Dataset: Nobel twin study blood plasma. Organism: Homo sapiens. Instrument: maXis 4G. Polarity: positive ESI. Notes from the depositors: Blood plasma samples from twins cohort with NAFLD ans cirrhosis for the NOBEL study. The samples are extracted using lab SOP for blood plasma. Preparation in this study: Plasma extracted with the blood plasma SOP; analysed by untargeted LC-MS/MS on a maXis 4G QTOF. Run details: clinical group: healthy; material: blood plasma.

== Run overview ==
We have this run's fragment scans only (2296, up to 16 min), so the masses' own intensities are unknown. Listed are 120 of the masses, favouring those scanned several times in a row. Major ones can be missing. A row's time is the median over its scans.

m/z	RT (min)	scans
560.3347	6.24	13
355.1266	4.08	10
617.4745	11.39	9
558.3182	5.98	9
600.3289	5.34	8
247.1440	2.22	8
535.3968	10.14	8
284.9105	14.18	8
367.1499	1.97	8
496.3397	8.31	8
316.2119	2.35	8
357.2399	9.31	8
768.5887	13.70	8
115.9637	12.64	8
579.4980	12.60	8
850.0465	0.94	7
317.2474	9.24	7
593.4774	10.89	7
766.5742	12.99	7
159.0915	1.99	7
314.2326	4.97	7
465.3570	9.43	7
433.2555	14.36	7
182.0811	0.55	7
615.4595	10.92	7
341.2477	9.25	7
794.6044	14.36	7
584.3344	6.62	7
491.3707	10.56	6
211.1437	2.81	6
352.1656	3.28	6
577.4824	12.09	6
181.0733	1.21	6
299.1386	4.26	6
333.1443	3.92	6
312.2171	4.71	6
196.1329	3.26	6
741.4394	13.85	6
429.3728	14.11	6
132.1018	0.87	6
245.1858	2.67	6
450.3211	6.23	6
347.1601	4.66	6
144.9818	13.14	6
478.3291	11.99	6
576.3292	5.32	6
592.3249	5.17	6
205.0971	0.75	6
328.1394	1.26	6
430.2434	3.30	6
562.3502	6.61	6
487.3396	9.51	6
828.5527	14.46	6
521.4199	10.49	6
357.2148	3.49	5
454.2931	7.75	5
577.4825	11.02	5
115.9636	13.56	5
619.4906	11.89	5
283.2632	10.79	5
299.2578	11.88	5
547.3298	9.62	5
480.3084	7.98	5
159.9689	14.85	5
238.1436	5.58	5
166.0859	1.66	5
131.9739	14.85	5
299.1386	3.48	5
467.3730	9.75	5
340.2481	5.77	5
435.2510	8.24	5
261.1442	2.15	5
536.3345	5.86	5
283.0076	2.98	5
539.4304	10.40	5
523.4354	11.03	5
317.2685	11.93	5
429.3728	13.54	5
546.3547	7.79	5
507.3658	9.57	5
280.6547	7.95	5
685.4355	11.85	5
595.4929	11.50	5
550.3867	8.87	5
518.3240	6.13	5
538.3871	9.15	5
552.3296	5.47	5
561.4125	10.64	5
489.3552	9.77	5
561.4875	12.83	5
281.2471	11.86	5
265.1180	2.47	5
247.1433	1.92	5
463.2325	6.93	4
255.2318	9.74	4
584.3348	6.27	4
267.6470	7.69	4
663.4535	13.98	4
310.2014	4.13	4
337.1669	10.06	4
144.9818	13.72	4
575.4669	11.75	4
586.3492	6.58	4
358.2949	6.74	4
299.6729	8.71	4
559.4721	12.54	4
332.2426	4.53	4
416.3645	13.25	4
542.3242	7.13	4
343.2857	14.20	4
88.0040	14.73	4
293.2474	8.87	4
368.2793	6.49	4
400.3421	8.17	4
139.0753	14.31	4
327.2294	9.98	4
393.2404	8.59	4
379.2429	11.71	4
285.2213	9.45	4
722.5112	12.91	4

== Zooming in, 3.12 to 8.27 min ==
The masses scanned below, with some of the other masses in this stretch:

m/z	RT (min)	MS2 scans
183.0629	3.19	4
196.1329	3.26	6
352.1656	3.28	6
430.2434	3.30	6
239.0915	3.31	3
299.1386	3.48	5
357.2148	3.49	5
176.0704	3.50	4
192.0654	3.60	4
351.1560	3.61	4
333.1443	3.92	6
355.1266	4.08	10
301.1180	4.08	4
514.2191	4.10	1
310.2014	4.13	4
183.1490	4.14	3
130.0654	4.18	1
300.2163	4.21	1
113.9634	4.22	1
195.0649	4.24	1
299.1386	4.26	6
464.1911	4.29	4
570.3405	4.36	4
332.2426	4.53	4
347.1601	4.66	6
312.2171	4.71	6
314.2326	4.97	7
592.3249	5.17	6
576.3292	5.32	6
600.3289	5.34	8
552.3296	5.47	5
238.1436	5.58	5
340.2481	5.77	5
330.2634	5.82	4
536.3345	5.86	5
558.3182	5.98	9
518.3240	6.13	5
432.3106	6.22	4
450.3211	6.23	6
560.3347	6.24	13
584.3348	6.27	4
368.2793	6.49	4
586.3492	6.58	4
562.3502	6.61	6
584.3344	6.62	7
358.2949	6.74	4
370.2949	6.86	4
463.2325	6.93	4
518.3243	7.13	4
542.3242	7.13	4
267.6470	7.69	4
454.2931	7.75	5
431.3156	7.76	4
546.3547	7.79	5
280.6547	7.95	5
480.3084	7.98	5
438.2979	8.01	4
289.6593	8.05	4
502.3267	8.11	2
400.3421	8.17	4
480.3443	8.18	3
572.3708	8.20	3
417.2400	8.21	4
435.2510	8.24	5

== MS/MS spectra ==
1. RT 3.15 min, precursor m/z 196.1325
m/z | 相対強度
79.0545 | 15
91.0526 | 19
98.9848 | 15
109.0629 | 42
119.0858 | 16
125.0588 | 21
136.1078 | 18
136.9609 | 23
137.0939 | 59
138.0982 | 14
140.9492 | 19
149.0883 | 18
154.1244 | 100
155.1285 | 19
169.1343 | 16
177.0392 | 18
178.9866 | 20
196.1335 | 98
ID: Ion formula C11H18NO2+; adduct and structure open. A better scan would help confirm this. Much of the strong signal is not assigned to this ion.

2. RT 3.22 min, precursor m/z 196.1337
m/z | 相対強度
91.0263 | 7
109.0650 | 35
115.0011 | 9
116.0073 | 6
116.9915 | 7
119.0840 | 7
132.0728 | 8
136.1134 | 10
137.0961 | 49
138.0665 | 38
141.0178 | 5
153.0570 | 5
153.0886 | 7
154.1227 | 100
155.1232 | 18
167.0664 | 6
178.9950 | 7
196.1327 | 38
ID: Ion formula probably C11H18NO2+.
Peak assignments: 196.1327 C11H18NO2+ precursor; 154.1227 C9H16NO+ (C2H2O lost); 138.0665 C8H10O2+•; 137.0961 C9H13O+ (C2H5NO lost); 109.0650 C7H9O+ (C4H9NO lost)

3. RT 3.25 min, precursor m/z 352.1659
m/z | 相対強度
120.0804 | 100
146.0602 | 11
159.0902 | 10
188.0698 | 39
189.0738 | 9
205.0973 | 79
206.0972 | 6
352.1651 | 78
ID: [M+H]+ of C20H21N3O3; a weak lead is H-phe-trp-oh, NC(Cc1ccccc1)C(=O)NC(Cc1c[nH]c2ccccc12)C(=O)O or something close to it. Likely class: Carboxylic acids and derivatives.
Peak assignments: 352.1651 C20H22N3O3+ precursor; 205.0973 C11H13N2O2+; 188.0698 C11H10NO2+; 146.0602 C9H8NO+; 120.0804 C8H10N+

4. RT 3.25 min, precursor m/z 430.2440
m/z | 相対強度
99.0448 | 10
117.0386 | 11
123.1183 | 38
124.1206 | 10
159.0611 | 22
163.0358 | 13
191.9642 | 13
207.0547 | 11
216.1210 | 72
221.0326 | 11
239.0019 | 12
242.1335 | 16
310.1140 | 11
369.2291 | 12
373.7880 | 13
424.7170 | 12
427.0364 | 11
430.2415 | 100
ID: Ion formula probably C21H36NO8+. A better scan would help confirm this.

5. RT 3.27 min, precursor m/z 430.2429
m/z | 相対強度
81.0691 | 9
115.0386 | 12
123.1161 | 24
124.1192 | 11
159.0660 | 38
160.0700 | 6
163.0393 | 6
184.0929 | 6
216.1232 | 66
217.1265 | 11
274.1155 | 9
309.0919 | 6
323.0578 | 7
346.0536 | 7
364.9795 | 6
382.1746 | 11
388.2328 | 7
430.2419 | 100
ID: Ion formula probably C21H36NO8+.
Peak assignments: 430.2419 C21H36NO8+ precursor; 388.2328 C19H34NO7+ (C2H2O lost); 216.1232 C10H18NO4+; 163.0393 C9H7O3+; 123.1161 C9H15+; 115.0386 C5H7O3+; 81.0691 C6H9+

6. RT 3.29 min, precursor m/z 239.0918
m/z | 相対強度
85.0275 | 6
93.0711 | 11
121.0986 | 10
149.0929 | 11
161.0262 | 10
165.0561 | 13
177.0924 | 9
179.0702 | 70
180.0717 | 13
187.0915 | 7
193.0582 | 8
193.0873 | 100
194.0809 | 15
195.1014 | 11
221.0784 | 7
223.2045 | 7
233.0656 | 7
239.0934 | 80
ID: Neutral losses: CO2 to 195.1014, C2H4O2 to 179.0702. Fragments with one fitting formula: 85.0275 C4H5O2+. No formula scored well. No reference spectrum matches.

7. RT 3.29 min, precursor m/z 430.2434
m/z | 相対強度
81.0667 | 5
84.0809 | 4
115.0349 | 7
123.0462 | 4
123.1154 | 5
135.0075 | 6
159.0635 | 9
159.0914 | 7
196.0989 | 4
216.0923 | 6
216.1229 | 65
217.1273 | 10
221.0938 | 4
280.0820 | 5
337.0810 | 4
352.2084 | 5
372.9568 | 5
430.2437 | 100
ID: Ion formula probably C21H36NO8+. A better scan would help confirm this.
Peak assignments: 430.2437 C21H36NO8+ precursor; 216.1229 C10H18NO4+; 84.0809 C5H10N+

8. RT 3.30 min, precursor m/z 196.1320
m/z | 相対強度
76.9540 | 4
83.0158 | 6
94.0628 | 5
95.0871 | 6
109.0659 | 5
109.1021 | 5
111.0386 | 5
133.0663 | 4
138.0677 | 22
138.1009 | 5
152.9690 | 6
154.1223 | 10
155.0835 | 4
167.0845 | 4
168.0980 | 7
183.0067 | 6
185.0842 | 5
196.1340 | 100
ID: Neutral losses: C2H2O to 154.1223. Fragments with one fitting formula: 154.1223 C9H16NO+. No formula scored well. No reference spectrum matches.

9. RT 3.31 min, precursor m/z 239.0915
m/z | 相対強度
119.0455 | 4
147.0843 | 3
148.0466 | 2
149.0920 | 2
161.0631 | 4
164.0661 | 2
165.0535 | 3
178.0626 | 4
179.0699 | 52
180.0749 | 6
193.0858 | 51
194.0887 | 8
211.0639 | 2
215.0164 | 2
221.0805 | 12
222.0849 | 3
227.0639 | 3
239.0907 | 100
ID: C12H15O5+; most likely C12H14O5 as [M+H]+. No structure assigned. A better scan would help confirm this.
Peak assignments: 239.0907 C12H15O5+ precursor; 221.0805 C12H13O4+ (H2O lost); 193.0858 C11H13O3+ (CH2O2 lost); 179.0699 C10H11O3+ (C2H4O2 lost); 165.0535 C9H9O3+ (C3H6O2 lost)
Structure candidates for C12H14O5 [M+H]+, most likely first: 3-carboxy-4-methyl-5-propylene-2-furanpropanoic acid, CC=Cc1oc(CCC(=O)O)c(C(=O)O)c1C: 0.32; 3,4-dimethyl-5-carboxyethyl-2-furanacrylic acid, Cc1c(C=CC(=O)O)oc(CCC(=O)O)c1C: 0.13; CC1=CC(=O)C(CC(=O)O)(CC(=O)O)C(C)=C1: 0.03; CC1=CC=C(C)C(CC(=O)O)(CC(=O)O)C1=O: 0.03; not listed: 0.49

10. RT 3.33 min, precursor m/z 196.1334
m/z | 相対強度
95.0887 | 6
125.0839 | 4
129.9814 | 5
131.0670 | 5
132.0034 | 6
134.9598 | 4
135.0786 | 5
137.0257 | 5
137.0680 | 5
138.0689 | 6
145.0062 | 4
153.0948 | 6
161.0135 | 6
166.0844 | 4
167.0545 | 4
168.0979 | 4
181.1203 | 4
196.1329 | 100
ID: Ion formula probably C11H18NO2+. A better scan would help confirm this.

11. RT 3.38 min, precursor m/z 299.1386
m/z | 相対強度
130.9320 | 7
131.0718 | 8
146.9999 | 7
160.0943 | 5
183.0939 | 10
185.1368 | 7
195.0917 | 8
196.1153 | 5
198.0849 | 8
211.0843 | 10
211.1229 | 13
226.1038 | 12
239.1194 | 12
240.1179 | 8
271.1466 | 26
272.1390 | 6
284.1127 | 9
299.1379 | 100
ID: Ion formula probably C17H19N2O3+.

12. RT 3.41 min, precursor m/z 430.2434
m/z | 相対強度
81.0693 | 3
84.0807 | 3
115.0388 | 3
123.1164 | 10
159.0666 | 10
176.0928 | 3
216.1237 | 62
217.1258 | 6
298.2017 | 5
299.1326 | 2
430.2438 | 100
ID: Ion formula probably C21H36NO8+. A better scan would help confirm this.

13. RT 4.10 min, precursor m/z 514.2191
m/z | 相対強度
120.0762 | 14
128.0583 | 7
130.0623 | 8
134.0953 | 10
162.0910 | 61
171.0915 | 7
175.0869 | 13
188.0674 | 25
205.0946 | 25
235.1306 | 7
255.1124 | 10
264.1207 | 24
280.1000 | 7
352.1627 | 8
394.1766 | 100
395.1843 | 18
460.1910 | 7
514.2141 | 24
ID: Ion formula probably C26H32N3O8+. A better scan would help confirm this.
Peak assignments: 514.2141 C26H32N3O8+ precursor; 395.1843 C24H27O5+; 255.1124 C15H15N2O2+; 175.0869 C10H11N2O+; 171.0915 C11H11N2+; 162.0910 C10H12NO+; 134.0953 C9H12N+; 120.0762 C3H10N3O2+

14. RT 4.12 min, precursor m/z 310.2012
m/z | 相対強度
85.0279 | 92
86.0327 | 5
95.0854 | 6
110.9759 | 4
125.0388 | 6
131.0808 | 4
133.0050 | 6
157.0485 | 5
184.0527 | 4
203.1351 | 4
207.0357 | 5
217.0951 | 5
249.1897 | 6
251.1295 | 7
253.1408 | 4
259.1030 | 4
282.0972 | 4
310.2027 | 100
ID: Fragments with one fitting formula: 95.0854 C7H11+, 85.0279 C4H5O2+. Tentative formulas, best first: C17H28NO4+ 0.36. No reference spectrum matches.

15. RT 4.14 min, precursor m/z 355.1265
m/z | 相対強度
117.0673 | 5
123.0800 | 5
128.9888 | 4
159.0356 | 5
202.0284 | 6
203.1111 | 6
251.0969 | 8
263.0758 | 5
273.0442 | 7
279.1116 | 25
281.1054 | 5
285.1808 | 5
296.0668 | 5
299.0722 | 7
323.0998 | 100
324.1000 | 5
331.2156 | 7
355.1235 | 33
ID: Ion formula probably C17H20N2NaO5+. A better scan would help confirm this.
Peak assignments: 355.1235 C17H20N2NaO5+ precursor; 323.0998 C16H16N2NaO4+ (CH4O lost); 279.1116 C17H15N2O2+; 123.0800 C8H11O+

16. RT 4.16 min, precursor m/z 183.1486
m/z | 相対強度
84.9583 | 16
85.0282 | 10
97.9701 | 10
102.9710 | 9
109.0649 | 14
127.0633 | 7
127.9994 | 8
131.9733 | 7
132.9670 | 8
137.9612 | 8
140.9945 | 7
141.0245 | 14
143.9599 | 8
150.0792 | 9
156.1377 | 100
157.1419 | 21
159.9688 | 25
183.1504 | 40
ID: C10H19N2O+; most likely C10H18N2O as [M+H]+. No structure assigned. A better scan would help confirm this.
Peak assignments: 183.1504 C10H19N2O+ precursor; 156.1377 C9H18NO+ (HCN lost); 109.0649 C7H9O+ (C3H10N2 lost)

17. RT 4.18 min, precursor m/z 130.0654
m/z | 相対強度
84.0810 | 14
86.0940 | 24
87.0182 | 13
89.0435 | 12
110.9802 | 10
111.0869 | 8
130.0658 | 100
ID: Ion formula probably C9H8N+. A better scan would help confirm this.

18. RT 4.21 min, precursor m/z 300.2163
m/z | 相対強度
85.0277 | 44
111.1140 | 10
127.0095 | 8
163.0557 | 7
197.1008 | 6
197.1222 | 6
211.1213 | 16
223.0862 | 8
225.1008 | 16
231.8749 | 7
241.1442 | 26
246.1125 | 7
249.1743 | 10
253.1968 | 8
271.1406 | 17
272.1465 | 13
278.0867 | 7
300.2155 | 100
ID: Ion formula probably C16H30NO4+.

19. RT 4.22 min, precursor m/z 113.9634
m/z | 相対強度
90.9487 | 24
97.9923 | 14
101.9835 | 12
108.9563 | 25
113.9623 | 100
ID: Reads as inorganic or metal-containing ion.

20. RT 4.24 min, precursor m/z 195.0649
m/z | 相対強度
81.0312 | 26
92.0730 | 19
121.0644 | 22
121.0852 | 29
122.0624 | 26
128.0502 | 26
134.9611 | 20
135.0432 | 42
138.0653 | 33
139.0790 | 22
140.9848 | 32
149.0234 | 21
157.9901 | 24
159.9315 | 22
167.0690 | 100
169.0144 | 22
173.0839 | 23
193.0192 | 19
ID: Ion formula C10H11O4+; adduct and structure open.

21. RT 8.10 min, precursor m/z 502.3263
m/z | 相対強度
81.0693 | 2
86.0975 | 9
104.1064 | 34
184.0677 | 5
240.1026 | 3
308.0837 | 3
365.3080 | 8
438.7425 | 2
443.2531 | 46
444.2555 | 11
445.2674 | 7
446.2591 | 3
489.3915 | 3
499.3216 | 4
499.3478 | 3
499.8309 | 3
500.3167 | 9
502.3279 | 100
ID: Probably LPC O-16:1, C24H50NO6P, as [M+Na]+.
Peak assignments: 502.3279 C24H50NNaO6P+ precursor; 445.2674 C21H43NaO6P+ (C3H7N lost); 443.2531 C21H41NaO6P+ (C3H9N lost); 104.1064 C5H14NO+; 81.0693 C6H9+

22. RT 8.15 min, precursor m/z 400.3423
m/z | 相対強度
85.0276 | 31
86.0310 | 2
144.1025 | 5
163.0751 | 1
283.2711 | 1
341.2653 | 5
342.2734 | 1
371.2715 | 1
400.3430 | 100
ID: [M+H]+ of CAR 16:0, C23H45NO4 (rule-based lipid annotation). The spectrum gives chain length, not branching or attachment site.
Peak assignments: 400.3430 C23H46NO4+ precursor; 85.0276 C4H5O2+

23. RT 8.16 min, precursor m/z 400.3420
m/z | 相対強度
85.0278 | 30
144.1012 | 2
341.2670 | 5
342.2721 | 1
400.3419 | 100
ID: acylcarnitine; CAR 16:0; C23H45NO4; [M+H]+.
Peak assignments: 400.3419 C23H46NO4+ precursor; 341.2670 C20H37O4+ (C3H9N lost); 144.1012 C7H14NO2+; 85.0278 C4H5O2+

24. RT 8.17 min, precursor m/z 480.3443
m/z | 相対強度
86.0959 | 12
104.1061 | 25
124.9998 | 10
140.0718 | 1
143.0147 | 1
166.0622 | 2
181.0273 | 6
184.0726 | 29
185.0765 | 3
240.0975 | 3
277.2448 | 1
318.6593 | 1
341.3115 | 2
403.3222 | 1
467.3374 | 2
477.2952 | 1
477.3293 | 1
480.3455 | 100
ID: Elutes with scan 21, and the two masses fit one molecule, C24H50NO6P, as [M+Na]+ there and [M+H]+ here. So this ion is probably C24H51NO6P+.
Peak assignments: 480.3455 C24H51NO6P+ precursor; 166.0622 C5H13NO3P+; 124.9998 C2H6O4P+; 104.1061 C5H14NO+; 86.0959 C5H12N+

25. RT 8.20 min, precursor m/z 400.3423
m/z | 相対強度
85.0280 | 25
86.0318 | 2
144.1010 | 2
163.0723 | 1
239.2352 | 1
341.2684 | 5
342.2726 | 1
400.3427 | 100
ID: Fragments are those of a acylcarnitine. Mass fits CAR 16:0, C23H45NO4, as [M+H]+.
Peak assignments: 400.3427 C23H46NO4+ precursor; 341.2684 C20H37O4+ (C3H9N lost); 144.1010 C7H14NO2+; 85.0280 C4H5O2+

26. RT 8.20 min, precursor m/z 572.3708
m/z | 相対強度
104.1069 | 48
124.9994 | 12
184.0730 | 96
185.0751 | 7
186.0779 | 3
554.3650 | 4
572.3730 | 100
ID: Level 3: LPC 22:4 | C30H54NO7P | [M+H]+.
Peak assignments: 572.3730 C30H55NO7P+ precursor; 124.9994 C2H6O4P+; 104.1069 C5H14NO+

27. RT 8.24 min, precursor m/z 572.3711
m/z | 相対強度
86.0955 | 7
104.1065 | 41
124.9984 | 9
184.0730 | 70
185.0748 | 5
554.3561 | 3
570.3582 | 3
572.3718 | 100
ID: Fragments are those of a lysophosphatidylcholine. Mass fits LPC 22:4, C30H54NO7P, as [M+H]+.
Peak assignments: 572.3718 C30H55NO7P+ precursor; 104.1065 C5H14NO+; 86.0955 C5H12N+

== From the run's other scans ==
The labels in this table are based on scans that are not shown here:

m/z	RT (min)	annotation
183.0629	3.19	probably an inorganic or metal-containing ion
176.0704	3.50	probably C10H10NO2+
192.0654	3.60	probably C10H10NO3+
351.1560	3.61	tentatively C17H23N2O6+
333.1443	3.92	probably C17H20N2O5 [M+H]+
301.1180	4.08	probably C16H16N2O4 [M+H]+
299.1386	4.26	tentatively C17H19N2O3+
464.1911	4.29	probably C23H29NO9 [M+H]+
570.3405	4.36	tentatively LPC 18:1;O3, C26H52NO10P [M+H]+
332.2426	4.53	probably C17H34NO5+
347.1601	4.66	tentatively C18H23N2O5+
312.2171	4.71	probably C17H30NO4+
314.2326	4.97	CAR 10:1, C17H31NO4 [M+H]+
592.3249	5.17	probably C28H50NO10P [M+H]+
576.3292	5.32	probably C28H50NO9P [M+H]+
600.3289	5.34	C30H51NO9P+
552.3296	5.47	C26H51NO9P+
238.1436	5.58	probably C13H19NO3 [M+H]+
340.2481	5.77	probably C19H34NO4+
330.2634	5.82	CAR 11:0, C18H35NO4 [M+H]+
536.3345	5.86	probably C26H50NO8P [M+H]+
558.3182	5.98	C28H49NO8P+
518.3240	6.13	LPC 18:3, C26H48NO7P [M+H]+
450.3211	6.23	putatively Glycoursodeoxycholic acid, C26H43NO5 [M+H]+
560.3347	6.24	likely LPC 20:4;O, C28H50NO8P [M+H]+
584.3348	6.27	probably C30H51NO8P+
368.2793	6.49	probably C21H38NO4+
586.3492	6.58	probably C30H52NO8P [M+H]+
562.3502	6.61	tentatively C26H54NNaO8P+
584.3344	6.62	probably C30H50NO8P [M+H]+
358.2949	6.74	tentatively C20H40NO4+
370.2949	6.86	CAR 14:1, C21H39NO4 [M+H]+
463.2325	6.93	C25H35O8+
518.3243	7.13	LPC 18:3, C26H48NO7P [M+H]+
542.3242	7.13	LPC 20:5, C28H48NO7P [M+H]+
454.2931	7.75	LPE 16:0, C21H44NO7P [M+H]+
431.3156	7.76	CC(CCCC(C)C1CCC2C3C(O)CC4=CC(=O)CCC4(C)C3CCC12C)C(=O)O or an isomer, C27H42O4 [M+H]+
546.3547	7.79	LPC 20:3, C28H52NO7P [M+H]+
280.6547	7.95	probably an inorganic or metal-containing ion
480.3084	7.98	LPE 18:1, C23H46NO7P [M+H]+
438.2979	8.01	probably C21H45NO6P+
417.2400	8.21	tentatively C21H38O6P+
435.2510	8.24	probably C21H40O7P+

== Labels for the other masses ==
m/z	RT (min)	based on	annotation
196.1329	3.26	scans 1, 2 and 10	probably C11H18NO2+ (the spectrum may be mixed)
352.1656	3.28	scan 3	tentatively H-phe-trp-oh or an isomer, C20H21N3O3 [M+H]+
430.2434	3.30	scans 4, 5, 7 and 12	tentatively C21H36NO8+
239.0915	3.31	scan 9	probably C12H14O5 [M+H]+
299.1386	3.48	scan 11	tentatively C17H19N2O3+
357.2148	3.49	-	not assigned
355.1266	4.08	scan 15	tentatively C17H20N2NaO5+
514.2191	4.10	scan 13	tentatively C26H32N3O8+
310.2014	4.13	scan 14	not assigned
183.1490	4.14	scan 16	probably C10H18N2O [M+H]+
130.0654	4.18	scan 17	tentatively C9H8N+
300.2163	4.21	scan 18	tentatively C16H30NO4+
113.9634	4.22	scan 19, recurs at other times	probably an inorganic or metal-containing ion (perhaps background, or a peak's tail)
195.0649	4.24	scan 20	probably C10H11O4+
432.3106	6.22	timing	probably [M+H-H2O]+ of the molecule that gives 450.3211 (putatively Glycoursodeoxycholic acid)
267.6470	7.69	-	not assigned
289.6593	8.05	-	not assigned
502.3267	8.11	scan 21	likely LPC O-16:1, C24H50NO6P [M+Na]+
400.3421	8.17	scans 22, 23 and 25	CAR 16:0, C23H45NO4 [M+H]+
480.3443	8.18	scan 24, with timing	probably [M+H]+ of the molecule that gives 502.3267 (likely LPC O-16:1)
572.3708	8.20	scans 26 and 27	LPC 22:4, C30H54NO7P [M+H]+

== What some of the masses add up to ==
- At 6.23 min, 2 masses probably come from one molecule, putatively Glycoursodeoxycholic acid (C26H43NO5): 450.3211 [M+H]+ and 432.3106 [M+H-H2O]+.
- At 8.11 min, 2 masses probably come from one molecule, likely LPC O-16:1 (C24H50NO6P): 502.3267 [M+Na]+ and 480.3443 [M+H]+.